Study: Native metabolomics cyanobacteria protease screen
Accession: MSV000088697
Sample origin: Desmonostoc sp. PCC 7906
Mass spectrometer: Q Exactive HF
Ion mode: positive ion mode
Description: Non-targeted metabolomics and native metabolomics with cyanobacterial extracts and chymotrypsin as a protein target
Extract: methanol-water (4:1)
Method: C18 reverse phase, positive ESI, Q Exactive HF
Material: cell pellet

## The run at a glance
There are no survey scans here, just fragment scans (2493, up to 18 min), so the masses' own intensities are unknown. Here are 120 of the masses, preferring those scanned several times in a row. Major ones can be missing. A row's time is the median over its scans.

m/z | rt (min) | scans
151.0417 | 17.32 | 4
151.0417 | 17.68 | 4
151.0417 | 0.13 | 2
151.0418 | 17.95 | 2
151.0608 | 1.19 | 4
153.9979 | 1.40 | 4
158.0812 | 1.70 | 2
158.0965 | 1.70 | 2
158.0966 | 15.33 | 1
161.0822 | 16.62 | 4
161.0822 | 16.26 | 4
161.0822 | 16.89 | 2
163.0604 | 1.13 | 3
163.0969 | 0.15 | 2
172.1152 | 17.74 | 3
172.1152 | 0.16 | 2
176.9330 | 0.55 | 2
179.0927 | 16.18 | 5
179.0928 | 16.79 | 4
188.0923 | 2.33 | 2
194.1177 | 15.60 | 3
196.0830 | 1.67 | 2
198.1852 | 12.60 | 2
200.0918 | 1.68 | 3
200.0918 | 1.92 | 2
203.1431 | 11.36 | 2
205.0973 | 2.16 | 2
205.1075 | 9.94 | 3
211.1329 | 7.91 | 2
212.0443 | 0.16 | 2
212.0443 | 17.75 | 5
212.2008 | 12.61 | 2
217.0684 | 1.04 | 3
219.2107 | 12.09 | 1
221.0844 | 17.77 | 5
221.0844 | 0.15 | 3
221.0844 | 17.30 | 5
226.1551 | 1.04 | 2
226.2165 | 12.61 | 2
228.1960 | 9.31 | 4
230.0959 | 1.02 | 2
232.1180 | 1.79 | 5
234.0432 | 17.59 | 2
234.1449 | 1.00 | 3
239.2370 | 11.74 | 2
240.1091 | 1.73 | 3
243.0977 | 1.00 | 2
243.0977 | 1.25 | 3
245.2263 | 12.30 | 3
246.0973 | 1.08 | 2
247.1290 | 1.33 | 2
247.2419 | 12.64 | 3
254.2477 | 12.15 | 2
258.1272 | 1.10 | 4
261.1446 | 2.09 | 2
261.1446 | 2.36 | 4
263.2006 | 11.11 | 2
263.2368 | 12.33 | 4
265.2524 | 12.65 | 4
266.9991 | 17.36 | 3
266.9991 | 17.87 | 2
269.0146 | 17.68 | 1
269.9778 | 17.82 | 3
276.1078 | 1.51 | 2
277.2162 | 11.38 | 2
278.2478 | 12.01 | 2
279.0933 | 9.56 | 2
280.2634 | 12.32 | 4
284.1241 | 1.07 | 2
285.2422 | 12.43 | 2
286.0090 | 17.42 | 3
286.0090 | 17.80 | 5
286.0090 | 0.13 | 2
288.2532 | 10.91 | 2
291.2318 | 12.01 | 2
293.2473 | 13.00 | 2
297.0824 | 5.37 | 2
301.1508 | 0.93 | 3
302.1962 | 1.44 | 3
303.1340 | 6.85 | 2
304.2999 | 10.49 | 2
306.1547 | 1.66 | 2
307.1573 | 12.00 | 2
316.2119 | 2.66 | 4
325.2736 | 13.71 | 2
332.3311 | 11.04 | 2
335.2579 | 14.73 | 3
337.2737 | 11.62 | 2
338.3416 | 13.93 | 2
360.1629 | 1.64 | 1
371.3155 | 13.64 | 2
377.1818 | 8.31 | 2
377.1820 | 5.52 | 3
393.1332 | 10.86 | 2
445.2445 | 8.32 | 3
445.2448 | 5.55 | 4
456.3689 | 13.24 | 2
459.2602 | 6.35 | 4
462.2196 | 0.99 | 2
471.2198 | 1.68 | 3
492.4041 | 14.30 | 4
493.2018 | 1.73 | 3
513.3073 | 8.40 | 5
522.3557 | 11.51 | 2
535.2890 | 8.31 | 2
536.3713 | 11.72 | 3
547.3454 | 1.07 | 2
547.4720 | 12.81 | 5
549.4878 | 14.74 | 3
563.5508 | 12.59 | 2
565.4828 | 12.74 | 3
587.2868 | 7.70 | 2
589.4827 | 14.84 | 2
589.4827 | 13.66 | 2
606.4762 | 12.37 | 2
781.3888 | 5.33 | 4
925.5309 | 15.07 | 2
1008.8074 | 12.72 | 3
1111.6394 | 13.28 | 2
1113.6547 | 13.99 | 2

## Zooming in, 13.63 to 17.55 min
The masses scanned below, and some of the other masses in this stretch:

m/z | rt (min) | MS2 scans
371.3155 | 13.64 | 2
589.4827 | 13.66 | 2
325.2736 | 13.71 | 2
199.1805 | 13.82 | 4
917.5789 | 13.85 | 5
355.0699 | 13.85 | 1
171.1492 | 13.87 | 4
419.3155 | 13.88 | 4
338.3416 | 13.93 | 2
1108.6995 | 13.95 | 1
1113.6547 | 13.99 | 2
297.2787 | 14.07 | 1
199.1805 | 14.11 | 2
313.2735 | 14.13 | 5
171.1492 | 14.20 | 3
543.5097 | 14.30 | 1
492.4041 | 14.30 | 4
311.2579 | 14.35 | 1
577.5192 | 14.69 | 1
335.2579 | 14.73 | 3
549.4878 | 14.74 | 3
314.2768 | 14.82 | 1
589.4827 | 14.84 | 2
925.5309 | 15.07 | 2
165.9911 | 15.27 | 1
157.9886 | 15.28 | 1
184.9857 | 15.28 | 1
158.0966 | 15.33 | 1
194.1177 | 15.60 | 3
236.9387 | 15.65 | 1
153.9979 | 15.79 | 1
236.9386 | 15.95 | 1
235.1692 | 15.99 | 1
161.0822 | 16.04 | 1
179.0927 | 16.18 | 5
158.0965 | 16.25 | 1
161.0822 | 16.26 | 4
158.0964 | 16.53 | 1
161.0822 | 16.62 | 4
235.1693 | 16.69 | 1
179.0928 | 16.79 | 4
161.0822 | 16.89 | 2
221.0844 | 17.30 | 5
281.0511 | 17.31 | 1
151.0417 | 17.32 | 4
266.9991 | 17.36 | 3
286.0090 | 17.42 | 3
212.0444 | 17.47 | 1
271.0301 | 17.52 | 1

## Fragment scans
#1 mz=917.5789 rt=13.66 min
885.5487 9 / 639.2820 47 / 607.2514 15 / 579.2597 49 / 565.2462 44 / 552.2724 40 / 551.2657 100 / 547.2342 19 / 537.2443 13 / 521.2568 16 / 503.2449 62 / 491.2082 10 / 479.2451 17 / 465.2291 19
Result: Tentative composition C56H77N4O7+.
Fragment ions: 521.2568 = C32H33N4O3+; 547.2342 = C33H31N4O4+; 551.2657 = C33H35N4O4+; 552.2724 = C30H38N3O7+; 565.2462 = C33H33N4O5+; 639.2820 = C36H39N4O7+
Ranked candidates for C56H76N4O7 [M+H]+: 27% C=Cc1c(C)c2cc3nc(c4c5nc(cc6[nH]c(cc1[nH]2)c(C)c6CC)C(C)=C5C(=O)OC4(OC)C(=O)OC)C(CCC(=O)OCC=C(C)CCCC(C)CCCC(C)CCCC(C)C)C3C; 4% C=Cc1c2[nH]c(c1C)C=C1N=C(C(=C(O)C(=O)OC)C3=NC(=CC4=NC(=C2)C(C)=C4CC)C(C)=C3C(=O)OC)C(CCC(=O)OCC=C(C)CCCC(C)CCCC(C)CCCC(C)C)C1C; 69% not listed

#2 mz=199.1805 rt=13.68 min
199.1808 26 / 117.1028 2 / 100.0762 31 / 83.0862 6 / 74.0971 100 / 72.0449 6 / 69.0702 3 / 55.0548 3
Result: Ion C11H23N2O+, likely [M+H]+ of C11H22N2O; structure open. Class: Organic carbonic acids and derivatives.
Fragment ions: 72.0449 = C3H6NO+; 74.0971 = C4H12N+; 83.0862 = C6H11+; 100.0762 = C5H10NO+; 199.1808 = C11H23N2O+ (precursor)
Ranked candidates for C11H22N2O [M+H]+: 20% 3-cyclohexyl-1,1-diethylurea, CCN(CC)C(=O)NC1CCCCC1; 80% not listed

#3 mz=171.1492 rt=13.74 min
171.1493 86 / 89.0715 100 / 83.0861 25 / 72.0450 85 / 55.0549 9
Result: Ion C9H19N2O+, likely [M+H]+ of C9H18N2O; structure open.
Fragment ions: 55.0549 = C4H7+; 72.0450 = C3H6NO+; 83.0861 = C6H11+; 89.0715 = C3H9N2O+; 171.1493 = C9H19N2O+ (precursor)
Ranked candidates for C9H18N2O [M+H]+: 28% 3-Cyclohexyl-1,1-dimethylurea, CN(C)C(=O)NC1CCCCC1; 72% not listed

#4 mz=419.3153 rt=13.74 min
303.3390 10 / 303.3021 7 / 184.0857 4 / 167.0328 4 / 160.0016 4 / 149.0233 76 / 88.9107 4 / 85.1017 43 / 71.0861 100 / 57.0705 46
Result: Ion C26H43O4+; neutral C26H42O4, RDBE 6; structure open.
Fragment ions: 57.0705 = C4H9+; 71.0861 = C5H11+; 85.1017 = C6H13+; 149.0233 = C8H5O3+

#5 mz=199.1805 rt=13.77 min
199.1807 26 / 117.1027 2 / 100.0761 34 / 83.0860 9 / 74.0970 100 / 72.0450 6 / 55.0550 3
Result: Ion C11H23N2O+, likely [M+H]+ of C11H22N2O; structure open. Class: Organic carbonic acids and derivatives.
Fragment ions: 72.0450 = C3H6NO+; 74.0970 = C4H12N+; 83.0860 = C6H11+; 100.0761 = C5H10NO+; 199.1807 = C11H23N2O+ (precursor)
Ranked candidates for C11H22N2O [M+H]+: 20% 3-cyclohexyl-1,1-diethylurea, CCN(CC)C(=O)NC1CCCCC1; 80% not listed

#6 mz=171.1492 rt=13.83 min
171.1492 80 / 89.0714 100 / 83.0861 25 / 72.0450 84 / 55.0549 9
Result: Ion C9H19N2O+, likely [M+H]+ of C9H18N2O; structure open.
Fragment ions: 55.0549 = C4H7+; 72.0450 = C3H6NO+; 83.0861 = C6H11+; 89.0714 = C3H9N2O+; 171.1492 = C9H19N2O+ (precursor)
Ranked candidates for C9H18N2O [M+H]+: 28% 3-Cyclohexyl-1,1-dimethylurea, CN(C)C(=O)NC1CCCCC1; 72% not listed

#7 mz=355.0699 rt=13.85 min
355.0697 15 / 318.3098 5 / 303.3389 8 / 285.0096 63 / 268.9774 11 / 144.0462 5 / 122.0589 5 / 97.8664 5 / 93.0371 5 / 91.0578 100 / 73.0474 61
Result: Likely siloxane background ion.

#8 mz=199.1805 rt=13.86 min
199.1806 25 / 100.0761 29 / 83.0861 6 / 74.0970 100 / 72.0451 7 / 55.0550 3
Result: Ion C11H23N2O+, likely [M+H]+ of C11H22N2O; structure open. Class: Organic carbonic acids and derivatives.
Fragment ions: 72.0451 = C3H6NO+; 74.0970 = C4H12N+; 83.0861 = C6H11+; 100.0761 = C5H10NO+; 199.1806 = C11H23N2O+ (precursor)
Ranked candidates for C11H22N2O [M+H]+: 20% 3-cyclohexyl-1,1-diethylurea, CCN(CC)C(=O)NC1CCCCC1; 80% not listed

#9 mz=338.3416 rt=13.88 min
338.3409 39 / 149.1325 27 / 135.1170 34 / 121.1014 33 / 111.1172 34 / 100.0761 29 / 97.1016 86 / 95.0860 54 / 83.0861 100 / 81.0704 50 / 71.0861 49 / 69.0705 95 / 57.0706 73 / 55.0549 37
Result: Ion C22H44NO+, likely [M+H]+ of C22H43NO; structure open. Class: Fatty Acyls.
Fragment ions: 55.0549 = C4H7+; 57.0706 = C4H9+; 69.0705 = C5H9+; 71.0861 = C5H11+; 81.0704 = C6H9+; 83.0861 = C6H11+; 95.0860 = C7H11+; 97.1016 = C7H13+; 100.0761 = C5H10NO+; 111.1172 = C8H15+; 121.1014 = C9H13+; 135.1170 = C10H15+; 149.1325 = C11H17+; 338.3409 = C22H44NO+ (precursor)

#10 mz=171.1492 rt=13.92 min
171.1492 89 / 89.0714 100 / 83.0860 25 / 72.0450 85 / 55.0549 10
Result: Ion C9H19N2O+, likely [M+H]+ of C9H18N2O; structure open.
Fragment ions: 55.0549 = C4H7+; 72.0450 = C3H6NO+; 83.0860 = C6H11+; 89.0714 = C3H9N2O+; 171.1492 = C9H19N2O+ (precursor)
Ranked candidates for C9H18N2O [M+H]+: 28% 3-Cyclohexyl-1,1-dimethylurea, CN(C)C(=O)NC1CCCCC1; 72% not listed

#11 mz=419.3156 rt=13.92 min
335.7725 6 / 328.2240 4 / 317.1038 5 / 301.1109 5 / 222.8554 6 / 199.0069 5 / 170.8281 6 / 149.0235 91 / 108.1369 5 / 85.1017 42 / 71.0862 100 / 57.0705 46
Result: C26H43O4+ fits the precursor's mass; [M+H]+ of C26H42O4. Structure not assigned.
Fragment ions: 57.0705 = C4H9+; 71.0862 = C5H11+; 85.1017 = C6H13+; 149.0235 = C8H5O3+

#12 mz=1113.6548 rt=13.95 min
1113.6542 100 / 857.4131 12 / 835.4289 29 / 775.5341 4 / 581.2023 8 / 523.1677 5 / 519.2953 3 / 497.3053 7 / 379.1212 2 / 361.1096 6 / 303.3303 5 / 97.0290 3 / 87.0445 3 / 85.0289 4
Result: By mass alone: 97.0290 C5H5O2+, 87.0445 C4H7O2+, 85.0289 C4H5O2+.

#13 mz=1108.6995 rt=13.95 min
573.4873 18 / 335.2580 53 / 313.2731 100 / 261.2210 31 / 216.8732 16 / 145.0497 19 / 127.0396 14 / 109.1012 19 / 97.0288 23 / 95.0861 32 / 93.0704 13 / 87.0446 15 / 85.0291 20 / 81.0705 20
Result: By mass alone: 127.0396 C6H7O3+, 109.1012 C8H13+, 97.0288 C5H5O2+, 95.0861 C7H11+, 93.0704 C7H9+, 87.0446 C4H7O2+, 85.0291 C4H5O2+, 81.0705 C6H9+.

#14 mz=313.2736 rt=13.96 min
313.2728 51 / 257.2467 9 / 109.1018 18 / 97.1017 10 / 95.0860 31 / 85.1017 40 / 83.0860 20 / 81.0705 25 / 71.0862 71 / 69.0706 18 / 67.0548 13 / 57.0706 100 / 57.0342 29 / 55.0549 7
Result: By mass alone: 109.1018 C8H13+, 97.1017 C7H13+, 95.0860 C7H11+, 85.1017 C6H13+, 83.0860 C6H11+, 81.0705 C6H9+, 71.0862 C5H11+, 69.0706 C5H9+, 67.0548 C5H7+, 57.0342 C3H5O+, 55.0549 C4H7+.

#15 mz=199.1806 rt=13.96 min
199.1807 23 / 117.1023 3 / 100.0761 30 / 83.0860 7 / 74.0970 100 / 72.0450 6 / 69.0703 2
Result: Ion C11H23N2O+, likely [M+H]+ of C11H22N2O; structure open. Class: Organic carbonic acids and derivatives.
Fragment ions: 72.0450 = C3H6NO+; 74.0970 = C4H12N+; 83.0860 = C6H11+; 100.0761 = C5H10NO+; 199.1807 = C11H23N2O+ (precursor)
Ranked candidates for C11H22N2O [M+H]+: 20% 3-cyclohexyl-1,1-diethylurea, CCN(CC)C(=O)NC1CCCCC1; 80% not listed

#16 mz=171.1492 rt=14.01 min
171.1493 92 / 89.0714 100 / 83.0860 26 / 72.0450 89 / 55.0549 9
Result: Ion C9H19N2O+, likely [M+H]+ of C9H18N2O; structure open.
Fragment ions: 55.0549 = C4H7+; 72.0450 = C3H6NO+; 83.0860 = C6H11+; 89.0714 = C3H9N2O+; 171.1493 = C9H19N2O+ (precursor)
Ranked candidates for C9H18N2O [M+H]+: 28% 3-Cyclohexyl-1,1-dimethylurea, CN(C)C(=O)NC1CCCCC1; 72% not listed

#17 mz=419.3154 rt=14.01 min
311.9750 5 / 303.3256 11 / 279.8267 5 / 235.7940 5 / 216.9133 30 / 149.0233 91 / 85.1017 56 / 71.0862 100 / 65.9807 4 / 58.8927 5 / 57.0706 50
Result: By mass alone: 85.1017 C6H13+, 71.0862 C5H11+.

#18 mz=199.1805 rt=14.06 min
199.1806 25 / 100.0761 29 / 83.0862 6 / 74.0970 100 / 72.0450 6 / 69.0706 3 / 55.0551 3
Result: Ion C11H23N2O+, likely [M+H]+ of C11H22N2O; structure open. Class: Organic carbonic acids and derivatives.
Fragment ions: 72.0450 = C3H6NO+; 74.0970 = C4H12N+; 83.0862 = C6H11+; 100.0761 = C5H10NO+; 199.1806 = C11H23N2O+ (precursor)
Ranked candidates for C11H22N2O [M+H]+: 20% 3-cyclohexyl-1,1-diethylurea, CCN(CC)C(=O)NC1CCCCC1; 80% not listed

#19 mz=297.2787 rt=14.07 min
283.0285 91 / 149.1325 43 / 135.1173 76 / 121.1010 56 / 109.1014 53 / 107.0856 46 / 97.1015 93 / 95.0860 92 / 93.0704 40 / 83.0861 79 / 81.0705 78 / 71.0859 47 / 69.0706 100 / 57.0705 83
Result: A weak lead: FA 18:1 methyl ester, C19H36O2, [M+H]+.
Fragment ions: 57.0705 = C4H9+; 69.0706 = C5H9+; 71.0859 = C5H11+; 81.0705 = C6H9+; 83.0861 = C6H11+; 93.0704 = C7H9+; 95.0860 = C7H11+; 97.1015 = C7H13+; 107.0856 = C8H11+; 109.1014 = C8H13+; 121.1010 = C9H13+; 135.1173 = C10H15+; 149.1325 = C11H17+

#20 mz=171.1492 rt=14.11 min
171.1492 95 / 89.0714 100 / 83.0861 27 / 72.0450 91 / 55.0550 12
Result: Ion C9H19N2O+, likely [M+H]+ of C9H18N2O; structure open.
Fragment ions: 55.0550 = C4H7+; 72.0450 = C3H6NO+; 83.0861 = C6H11+; 89.0714 = C3H9N2O+; 171.1492 = C9H19N2O+ (precursor)
Ranked candidates for C9H18N2O [M+H]+: 28% 3-Cyclohexyl-1,1-dimethylurea, CN(C)C(=O)NC1CCCCC1; 72% not listed

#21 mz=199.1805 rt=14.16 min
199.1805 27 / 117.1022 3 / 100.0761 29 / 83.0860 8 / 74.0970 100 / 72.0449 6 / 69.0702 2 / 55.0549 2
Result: Ion C11H23N2O+, likely [M+H]+ of C11H22N2O; structure open. Class: Organic carbonic acids and derivatives.
Fragment ions: 72.0449 = C3H6NO+; 74.0970 = C4H12N+; 83.0860 = C6H11+; 100.0761 = C5H10NO+; 199.1805 = C11H23N2O+ (precursor)
Ranked candidates for C11H22N2O [M+H]+: 20% 3-cyclohexyl-1,1-diethylurea, CCN(CC)C(=O)NC1CCCCC1; 80% not listed

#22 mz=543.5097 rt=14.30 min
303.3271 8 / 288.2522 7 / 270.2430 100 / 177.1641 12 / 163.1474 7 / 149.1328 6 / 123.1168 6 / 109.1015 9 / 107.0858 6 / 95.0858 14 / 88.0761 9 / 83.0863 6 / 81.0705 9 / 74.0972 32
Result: Tentative composition C32H67N2O4+.
Fragment ions: 74.0972 = C4H12N+; 81.0705 = C6H9+; 83.0863 = C6H11+; 88.0761 = C4H10NO+; 95.0858 = C7H11+; 107.0858 = C8H11+; 109.1015 = C8H13+; 123.1168 = C9H15+; 149.1328 = C11H17+; 177.1641 = C13H21+; 270.2430 = C16H32NO2+
Ranked candidates for C32H63NO4 [M+NH4]+: 23% [(2S)-1-(12-aminododecanoyloxy)butan-2-yl] hexadecanoate, CCCCCCCCCCCCCCCC(=O)OC(CC)COC(=O)CCCCCCCCCCCN; 77% not listed

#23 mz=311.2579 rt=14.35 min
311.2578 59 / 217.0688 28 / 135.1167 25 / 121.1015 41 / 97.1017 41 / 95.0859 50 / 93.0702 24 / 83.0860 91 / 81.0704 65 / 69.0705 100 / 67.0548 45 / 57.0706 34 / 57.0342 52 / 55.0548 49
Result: Ion C19H35O3+, likely [M+H-H2O]+ of C19H36O4; structure open. Class: Glycerolipids.
Fragment ions: 55.0548 = C4H7+; 57.0342 = C3H5O+; 57.0706 = C4H9+; 67.0548 = C5H7+; 69.0705 = C5H9+; 81.0704 = C6H9+; 83.0860 = C6H11+; 93.0702 = C7H9+; 95.0859 = C7H11+; 97.1017 = C7H13+; 121.1015 = C9H13+; 135.1167 = C10H15+; 311.2578 = C19H35O3+ (precursor)

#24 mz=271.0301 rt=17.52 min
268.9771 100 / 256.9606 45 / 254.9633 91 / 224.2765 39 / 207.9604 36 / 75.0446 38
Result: Likely inorganic or metal-containing ion.

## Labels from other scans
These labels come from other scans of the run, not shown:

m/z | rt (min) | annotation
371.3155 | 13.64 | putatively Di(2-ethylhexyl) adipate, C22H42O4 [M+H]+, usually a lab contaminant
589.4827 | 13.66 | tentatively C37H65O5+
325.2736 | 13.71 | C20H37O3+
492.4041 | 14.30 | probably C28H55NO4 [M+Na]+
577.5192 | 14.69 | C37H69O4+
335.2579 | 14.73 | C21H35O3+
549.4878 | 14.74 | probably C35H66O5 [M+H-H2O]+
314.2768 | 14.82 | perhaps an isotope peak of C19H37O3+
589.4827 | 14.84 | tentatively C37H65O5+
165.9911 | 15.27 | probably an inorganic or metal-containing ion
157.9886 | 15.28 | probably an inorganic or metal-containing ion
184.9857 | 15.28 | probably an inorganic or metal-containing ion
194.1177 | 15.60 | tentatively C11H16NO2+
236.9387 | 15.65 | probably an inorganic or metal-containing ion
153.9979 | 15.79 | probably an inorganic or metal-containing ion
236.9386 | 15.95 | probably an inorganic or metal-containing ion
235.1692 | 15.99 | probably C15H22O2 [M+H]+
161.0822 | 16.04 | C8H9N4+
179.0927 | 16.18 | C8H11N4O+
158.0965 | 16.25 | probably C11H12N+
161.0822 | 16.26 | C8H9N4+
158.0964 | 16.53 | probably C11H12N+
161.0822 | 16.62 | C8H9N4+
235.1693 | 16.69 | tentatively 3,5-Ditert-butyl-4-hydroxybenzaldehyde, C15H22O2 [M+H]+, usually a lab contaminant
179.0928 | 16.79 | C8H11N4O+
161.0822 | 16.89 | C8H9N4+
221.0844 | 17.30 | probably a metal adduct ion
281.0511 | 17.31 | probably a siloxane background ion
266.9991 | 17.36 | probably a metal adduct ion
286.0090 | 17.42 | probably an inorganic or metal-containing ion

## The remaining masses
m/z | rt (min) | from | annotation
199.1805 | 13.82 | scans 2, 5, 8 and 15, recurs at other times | probably C11H22N2O [M+H]+ (perhaps background, or a peak's tail)
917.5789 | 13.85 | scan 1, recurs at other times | tentatively C56H77N4O7+ (perhaps background, or a peak's tail)
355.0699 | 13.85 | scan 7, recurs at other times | probably a siloxane background ion (perhaps background, or a peak's tail)
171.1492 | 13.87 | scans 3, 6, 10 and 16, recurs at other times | probably C9H18N2O [M+H]+ (perhaps background, or a peak's tail)
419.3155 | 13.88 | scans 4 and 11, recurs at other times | probably C26H42O4 [M+H]+ (perhaps background, or a peak's tail)
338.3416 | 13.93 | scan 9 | probably C22H43NO [M+H]+
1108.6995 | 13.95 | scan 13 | unassigned
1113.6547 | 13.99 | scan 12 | unassigned
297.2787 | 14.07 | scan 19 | tentatively FA 18:1 methyl ester, C19H36O2 [M+H]+
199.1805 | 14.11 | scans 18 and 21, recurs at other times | probably C11H22N2O [M+H]+ (perhaps background, or a peak's tail)
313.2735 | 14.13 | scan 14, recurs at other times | unassigned (perhaps background, or a peak's tail)
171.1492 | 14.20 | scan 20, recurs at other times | probably C9H18N2O [M+H]+ (perhaps background, or a peak's tail)
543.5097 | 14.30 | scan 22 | tentatively C32H67N2O4+
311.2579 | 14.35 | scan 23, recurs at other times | probably C19H36O4 [M+H-H2O]+ (perhaps background, or a peak's tail)
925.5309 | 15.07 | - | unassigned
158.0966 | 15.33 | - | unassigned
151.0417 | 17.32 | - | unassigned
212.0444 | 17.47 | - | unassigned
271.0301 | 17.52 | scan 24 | probably an inorganic or metal-containing ion